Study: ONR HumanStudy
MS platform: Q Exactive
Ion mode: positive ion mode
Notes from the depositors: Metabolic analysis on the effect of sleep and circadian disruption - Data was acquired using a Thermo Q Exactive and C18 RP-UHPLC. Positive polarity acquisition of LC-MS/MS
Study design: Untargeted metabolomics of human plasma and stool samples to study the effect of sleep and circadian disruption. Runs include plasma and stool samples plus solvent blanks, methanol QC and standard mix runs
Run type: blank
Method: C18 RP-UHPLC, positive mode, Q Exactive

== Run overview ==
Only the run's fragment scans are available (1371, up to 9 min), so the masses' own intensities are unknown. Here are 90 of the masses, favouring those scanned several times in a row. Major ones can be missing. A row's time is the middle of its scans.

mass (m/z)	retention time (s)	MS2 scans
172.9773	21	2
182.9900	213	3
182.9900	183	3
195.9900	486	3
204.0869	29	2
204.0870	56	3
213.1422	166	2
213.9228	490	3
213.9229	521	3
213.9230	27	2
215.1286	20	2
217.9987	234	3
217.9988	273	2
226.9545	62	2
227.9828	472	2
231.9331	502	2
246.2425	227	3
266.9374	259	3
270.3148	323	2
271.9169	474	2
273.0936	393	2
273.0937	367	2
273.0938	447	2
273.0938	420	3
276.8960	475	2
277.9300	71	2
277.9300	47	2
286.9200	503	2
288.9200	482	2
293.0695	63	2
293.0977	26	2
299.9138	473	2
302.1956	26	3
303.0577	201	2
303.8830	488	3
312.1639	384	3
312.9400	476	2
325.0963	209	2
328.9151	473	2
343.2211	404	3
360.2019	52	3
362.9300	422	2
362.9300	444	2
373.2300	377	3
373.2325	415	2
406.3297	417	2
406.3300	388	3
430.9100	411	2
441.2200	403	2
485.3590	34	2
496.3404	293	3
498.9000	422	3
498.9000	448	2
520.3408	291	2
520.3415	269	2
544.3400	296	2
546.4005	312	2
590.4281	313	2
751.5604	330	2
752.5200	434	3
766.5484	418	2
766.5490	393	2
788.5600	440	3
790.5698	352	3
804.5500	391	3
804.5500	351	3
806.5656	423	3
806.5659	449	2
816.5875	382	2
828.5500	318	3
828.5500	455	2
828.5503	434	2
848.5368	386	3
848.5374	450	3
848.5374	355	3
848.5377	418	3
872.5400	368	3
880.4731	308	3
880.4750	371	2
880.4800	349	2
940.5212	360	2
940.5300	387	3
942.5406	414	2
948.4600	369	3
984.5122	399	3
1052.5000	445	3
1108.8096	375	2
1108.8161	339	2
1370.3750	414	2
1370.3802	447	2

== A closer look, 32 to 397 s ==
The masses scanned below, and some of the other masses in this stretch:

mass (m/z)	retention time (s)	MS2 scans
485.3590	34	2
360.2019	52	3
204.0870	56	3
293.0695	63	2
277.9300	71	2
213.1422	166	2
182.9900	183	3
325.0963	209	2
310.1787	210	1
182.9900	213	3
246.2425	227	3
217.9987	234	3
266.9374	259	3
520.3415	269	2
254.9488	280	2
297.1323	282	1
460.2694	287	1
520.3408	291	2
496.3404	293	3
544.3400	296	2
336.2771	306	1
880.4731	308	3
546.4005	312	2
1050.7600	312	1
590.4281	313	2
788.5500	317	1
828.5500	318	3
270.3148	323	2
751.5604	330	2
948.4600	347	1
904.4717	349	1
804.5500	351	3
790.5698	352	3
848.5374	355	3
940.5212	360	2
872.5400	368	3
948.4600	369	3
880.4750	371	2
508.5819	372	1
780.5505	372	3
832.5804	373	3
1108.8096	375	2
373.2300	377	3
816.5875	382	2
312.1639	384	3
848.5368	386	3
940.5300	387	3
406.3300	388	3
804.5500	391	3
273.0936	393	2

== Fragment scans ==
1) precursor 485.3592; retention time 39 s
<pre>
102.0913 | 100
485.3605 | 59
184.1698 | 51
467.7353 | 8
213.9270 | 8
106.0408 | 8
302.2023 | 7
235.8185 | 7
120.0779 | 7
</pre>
Tentatively CC1(C)CC(OC(=O)CCC(=O)OC2CC(C)(C)N(CCO)C(C)(C)C2)CC(C)(C)N1CCO (C26H48N2O6, [M+H]+).
Possible structures for C26H48N2O6 [M+H]+ (probability):
  CC1(C)CC(OC(=O)CCC(=O)OC2CC(C)(C)N(CCO)C(C)(C)C2)CC(C)(C)N1CCO: 0.68
  CCON1C(C)(C)CC(OC(=O)CCC(=O)OC2CC(C)(C)N(OCC)C(C)(C)C2)CC1(C)C: 0.04
  not listed: 0.28
Assigned peaks:
  485.3605 = C26H49N2O6+ (precursor)
  184.1698 = C11H22NO+
  102.0913 = C5H12NO+

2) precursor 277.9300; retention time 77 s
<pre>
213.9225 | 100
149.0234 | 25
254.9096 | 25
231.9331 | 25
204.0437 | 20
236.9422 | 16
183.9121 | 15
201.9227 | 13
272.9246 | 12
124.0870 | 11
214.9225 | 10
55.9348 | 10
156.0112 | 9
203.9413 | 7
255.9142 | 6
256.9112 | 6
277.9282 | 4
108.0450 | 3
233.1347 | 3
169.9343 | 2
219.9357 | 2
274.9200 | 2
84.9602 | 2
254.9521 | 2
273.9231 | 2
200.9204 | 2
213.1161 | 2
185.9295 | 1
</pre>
Likely inorganic or metal-containing ion.

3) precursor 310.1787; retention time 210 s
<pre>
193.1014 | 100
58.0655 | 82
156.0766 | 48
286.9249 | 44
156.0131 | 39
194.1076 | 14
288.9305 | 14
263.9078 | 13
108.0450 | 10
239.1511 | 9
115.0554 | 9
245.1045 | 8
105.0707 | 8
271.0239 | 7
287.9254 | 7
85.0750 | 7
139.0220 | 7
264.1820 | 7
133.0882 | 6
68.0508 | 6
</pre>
Not annotated.

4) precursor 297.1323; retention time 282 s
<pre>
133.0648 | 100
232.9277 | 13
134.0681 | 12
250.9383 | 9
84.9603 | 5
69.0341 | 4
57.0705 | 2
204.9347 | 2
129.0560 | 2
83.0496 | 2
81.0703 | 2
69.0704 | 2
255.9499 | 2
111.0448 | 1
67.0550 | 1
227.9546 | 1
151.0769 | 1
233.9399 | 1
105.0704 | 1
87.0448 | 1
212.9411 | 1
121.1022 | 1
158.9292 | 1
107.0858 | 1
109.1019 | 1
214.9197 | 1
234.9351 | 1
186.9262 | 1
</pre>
Tentative composition C15H21O6+.
Assigned peaks:
  133.0648 = C9H9O+ loss of C6H12O5

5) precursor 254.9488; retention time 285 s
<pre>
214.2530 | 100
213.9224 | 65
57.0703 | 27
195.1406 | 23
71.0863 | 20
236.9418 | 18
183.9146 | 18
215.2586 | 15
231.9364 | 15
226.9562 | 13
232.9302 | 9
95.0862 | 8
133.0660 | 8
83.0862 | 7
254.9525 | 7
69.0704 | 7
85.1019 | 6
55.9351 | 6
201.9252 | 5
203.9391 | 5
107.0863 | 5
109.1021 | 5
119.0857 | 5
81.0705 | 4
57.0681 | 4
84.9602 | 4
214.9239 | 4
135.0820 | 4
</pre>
Likely inorganic or metal-containing ion. A better scan would help confirm this.

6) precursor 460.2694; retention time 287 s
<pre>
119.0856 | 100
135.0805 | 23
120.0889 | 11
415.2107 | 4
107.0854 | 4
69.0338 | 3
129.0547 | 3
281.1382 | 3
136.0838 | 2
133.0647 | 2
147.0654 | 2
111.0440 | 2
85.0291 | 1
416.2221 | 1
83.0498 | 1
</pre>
Tentative composition C26H38NO6+. A better scan would help confirm this.
Assigned peaks:
  415.2107 = C24H31O6+ loss of C2H7N
  135.0805 = C9H11O+
  119.0856 = C9H11+

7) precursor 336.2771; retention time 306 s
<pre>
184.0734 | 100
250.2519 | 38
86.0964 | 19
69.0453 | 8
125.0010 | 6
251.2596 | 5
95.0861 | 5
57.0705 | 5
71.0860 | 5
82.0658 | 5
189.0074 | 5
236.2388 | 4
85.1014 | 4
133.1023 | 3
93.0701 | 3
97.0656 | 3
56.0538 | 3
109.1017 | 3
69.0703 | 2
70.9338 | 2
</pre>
Unassigned.

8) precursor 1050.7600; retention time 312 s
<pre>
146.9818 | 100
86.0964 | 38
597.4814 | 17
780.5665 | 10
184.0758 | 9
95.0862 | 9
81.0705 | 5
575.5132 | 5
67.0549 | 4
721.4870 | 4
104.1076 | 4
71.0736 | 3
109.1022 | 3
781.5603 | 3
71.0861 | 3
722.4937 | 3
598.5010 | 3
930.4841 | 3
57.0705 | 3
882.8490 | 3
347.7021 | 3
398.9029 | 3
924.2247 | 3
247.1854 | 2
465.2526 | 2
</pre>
Tentative composition C56H108NO16+. Another ion of the same compound would help confirm this. Much of the strong signal is not assigned to this ion.

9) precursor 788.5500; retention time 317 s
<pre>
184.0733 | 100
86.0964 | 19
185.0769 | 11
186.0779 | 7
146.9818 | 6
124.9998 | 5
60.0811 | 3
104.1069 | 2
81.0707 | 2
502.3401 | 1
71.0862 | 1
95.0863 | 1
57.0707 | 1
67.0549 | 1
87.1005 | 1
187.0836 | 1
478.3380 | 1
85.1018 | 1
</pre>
Likely the lipid PS 36:2 (C42H78NO10P, [M+H]+).
Assigned peaks:
  184.0733 = C5H15NO4P+
  124.9998 = C2H6O4P+
  86.0964 = C5H12N+

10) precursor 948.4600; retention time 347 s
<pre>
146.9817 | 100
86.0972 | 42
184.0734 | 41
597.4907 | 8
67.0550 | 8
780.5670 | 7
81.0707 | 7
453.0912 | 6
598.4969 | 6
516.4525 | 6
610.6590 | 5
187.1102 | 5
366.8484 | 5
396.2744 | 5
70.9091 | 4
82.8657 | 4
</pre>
No confident match or formula.

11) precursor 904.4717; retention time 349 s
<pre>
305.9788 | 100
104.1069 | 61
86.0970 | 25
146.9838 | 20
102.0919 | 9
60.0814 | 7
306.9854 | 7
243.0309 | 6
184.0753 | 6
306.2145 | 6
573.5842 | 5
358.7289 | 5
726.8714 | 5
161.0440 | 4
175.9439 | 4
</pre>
Not annotated.

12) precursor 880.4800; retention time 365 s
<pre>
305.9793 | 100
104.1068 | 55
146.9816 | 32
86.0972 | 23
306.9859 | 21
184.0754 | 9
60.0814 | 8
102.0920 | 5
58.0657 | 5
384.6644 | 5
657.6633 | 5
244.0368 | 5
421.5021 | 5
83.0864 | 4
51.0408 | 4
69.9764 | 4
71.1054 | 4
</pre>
Unassigned.

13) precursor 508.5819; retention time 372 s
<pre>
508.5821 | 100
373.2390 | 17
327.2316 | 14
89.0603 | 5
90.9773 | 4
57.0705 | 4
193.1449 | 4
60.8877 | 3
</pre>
Unassigned.

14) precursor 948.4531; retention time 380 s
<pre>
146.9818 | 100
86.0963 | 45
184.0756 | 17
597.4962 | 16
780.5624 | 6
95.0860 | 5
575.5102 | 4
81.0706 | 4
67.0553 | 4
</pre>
Unknown.

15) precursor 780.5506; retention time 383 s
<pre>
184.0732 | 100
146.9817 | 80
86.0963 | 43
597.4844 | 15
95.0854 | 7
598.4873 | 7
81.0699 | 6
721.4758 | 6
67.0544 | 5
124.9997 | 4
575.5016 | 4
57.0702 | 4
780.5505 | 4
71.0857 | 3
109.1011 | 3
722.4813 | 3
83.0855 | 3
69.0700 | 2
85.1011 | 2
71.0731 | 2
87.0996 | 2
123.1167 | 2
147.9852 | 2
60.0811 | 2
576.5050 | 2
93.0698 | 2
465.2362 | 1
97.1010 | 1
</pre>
A weak lead: PC 36:5, C44H78NO8P, [M+H]+.
Assigned peaks:
  780.5505 = C44H79NO8P+ (precursor)
  721.4758 = C41H70O8P+ loss of C3H9N
  184.0732 = C5H15NO4P+
  124.9997 = C2H6O4P+
  95.0854 = C7H11+
  86.0963 = C5H12N+
  81.0699 = C6H9+
  67.0544 = C5H7+

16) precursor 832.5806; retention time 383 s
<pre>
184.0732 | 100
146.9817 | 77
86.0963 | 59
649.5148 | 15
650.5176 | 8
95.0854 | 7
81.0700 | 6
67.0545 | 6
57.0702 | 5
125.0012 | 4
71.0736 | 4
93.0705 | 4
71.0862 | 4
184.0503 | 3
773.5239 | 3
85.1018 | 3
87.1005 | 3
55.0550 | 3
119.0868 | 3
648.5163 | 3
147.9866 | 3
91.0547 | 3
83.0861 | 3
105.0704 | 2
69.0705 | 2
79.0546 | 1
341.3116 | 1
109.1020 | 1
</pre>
Tentative composition C46H84NNaO8P+. Likely class: Glycerophospholipids.
Assigned peaks:
  146.9817 = C2H5NaO4P+
  95.0854 = C7H11+
  93.0705 = C7H9+
  86.0963 = C5H12N+
  81.0700 = C6H9+
  71.0862 = C5H11+
  67.0545 = C5H7+
  57.0702 = C4H9+

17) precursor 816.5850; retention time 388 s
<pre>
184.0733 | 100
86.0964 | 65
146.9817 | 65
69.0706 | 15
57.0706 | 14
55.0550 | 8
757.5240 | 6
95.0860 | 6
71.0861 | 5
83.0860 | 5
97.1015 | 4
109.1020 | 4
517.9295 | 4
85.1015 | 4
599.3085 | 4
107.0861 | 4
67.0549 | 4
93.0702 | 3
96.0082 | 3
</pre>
Tentative composition C48H83NO7P+. Another ion of the same compound would help confirm this.
Assigned peaks:
  184.0733 = C5H15NO4P+
  109.1020 = C8H13+
  97.1015 = C7H13+
  95.0860 = C7H11+
  86.0964 = C5H12N+
  83.0860 = C6H11+
  71.0861 = C5H11+
  69.0706 = C5H9+
  57.0706 = C4H9+
  55.0550 = C4H7+

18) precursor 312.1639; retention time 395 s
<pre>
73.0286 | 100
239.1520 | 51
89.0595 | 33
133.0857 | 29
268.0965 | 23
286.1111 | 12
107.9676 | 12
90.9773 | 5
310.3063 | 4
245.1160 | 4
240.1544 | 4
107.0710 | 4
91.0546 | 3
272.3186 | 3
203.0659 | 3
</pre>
C12H26NO8+; most likely C12H22O8 as [M+NH4]+. No structure assigned.
Possible structures for C12H22O8 [M+NH4]+ (probability):
  O=COCCOCCOCCOCCOCCOC=O (in silico): 0.16
  O=C(O)CCOCCOCCOCCOCCC(=O)O: 0.05
  not listed: 0.79
Assigned peaks:
  133.0857 = C6H13O3+ loss of C6H13NO5
  89.0595 = C4H9O2+
  73.0286 = C3H5O2+

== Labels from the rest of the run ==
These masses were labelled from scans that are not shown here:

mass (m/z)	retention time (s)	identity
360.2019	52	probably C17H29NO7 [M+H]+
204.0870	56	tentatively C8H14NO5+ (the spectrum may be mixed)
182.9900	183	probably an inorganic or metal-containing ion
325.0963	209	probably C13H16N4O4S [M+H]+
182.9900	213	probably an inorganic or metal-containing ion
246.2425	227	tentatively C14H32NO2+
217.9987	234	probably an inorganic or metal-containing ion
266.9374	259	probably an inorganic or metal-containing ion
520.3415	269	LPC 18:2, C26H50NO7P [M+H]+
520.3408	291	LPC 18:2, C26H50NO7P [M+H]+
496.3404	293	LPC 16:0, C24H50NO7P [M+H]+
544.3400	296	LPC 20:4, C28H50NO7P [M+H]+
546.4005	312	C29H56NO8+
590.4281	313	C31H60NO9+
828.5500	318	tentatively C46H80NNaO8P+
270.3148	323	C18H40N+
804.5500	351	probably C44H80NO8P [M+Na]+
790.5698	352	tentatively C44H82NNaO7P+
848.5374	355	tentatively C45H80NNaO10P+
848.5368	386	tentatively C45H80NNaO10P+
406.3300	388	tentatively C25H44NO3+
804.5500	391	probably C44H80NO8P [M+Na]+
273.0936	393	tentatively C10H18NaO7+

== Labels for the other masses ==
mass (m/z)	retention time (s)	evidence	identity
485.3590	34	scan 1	tentatively CC1(C)CC(OC(=O)CCC(=O)OC2CC(C)(C)N(CCO)C(C)(C)C2)CC(C)(C)N1CCO, C26H48N2O6 [M+H]+, usually a lab contaminant
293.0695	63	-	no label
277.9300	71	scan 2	probably an inorganic or metal-containing ion
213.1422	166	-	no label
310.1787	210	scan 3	no label
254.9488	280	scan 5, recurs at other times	probably an inorganic or metal-containing ion (perhaps background, or a peak's tail)
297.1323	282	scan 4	tentatively C15H21O6+
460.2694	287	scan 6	tentatively C26H38NO6+
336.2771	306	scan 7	no label
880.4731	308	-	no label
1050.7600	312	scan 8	tentatively C56H108NO16+ (the spectrum may be mixed)
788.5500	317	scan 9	likely PS 36:2, C42H78NO10P [M+H]+
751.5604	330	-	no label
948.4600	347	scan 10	no label
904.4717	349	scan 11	no label
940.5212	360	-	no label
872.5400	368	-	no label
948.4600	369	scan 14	no label
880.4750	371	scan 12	no label
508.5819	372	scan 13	no label
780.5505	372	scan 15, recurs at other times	tentatively PC 36:5, C44H78NO8P [M+H]+ (perhaps background, or a peak's tail)
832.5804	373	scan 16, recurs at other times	tentatively C46H84NNaO8P+ (perhaps background, or a peak's tail)
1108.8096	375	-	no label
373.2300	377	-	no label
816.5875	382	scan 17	tentatively C48H83NO7P+
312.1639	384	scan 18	probably C12H22O8 [M+NH4]+
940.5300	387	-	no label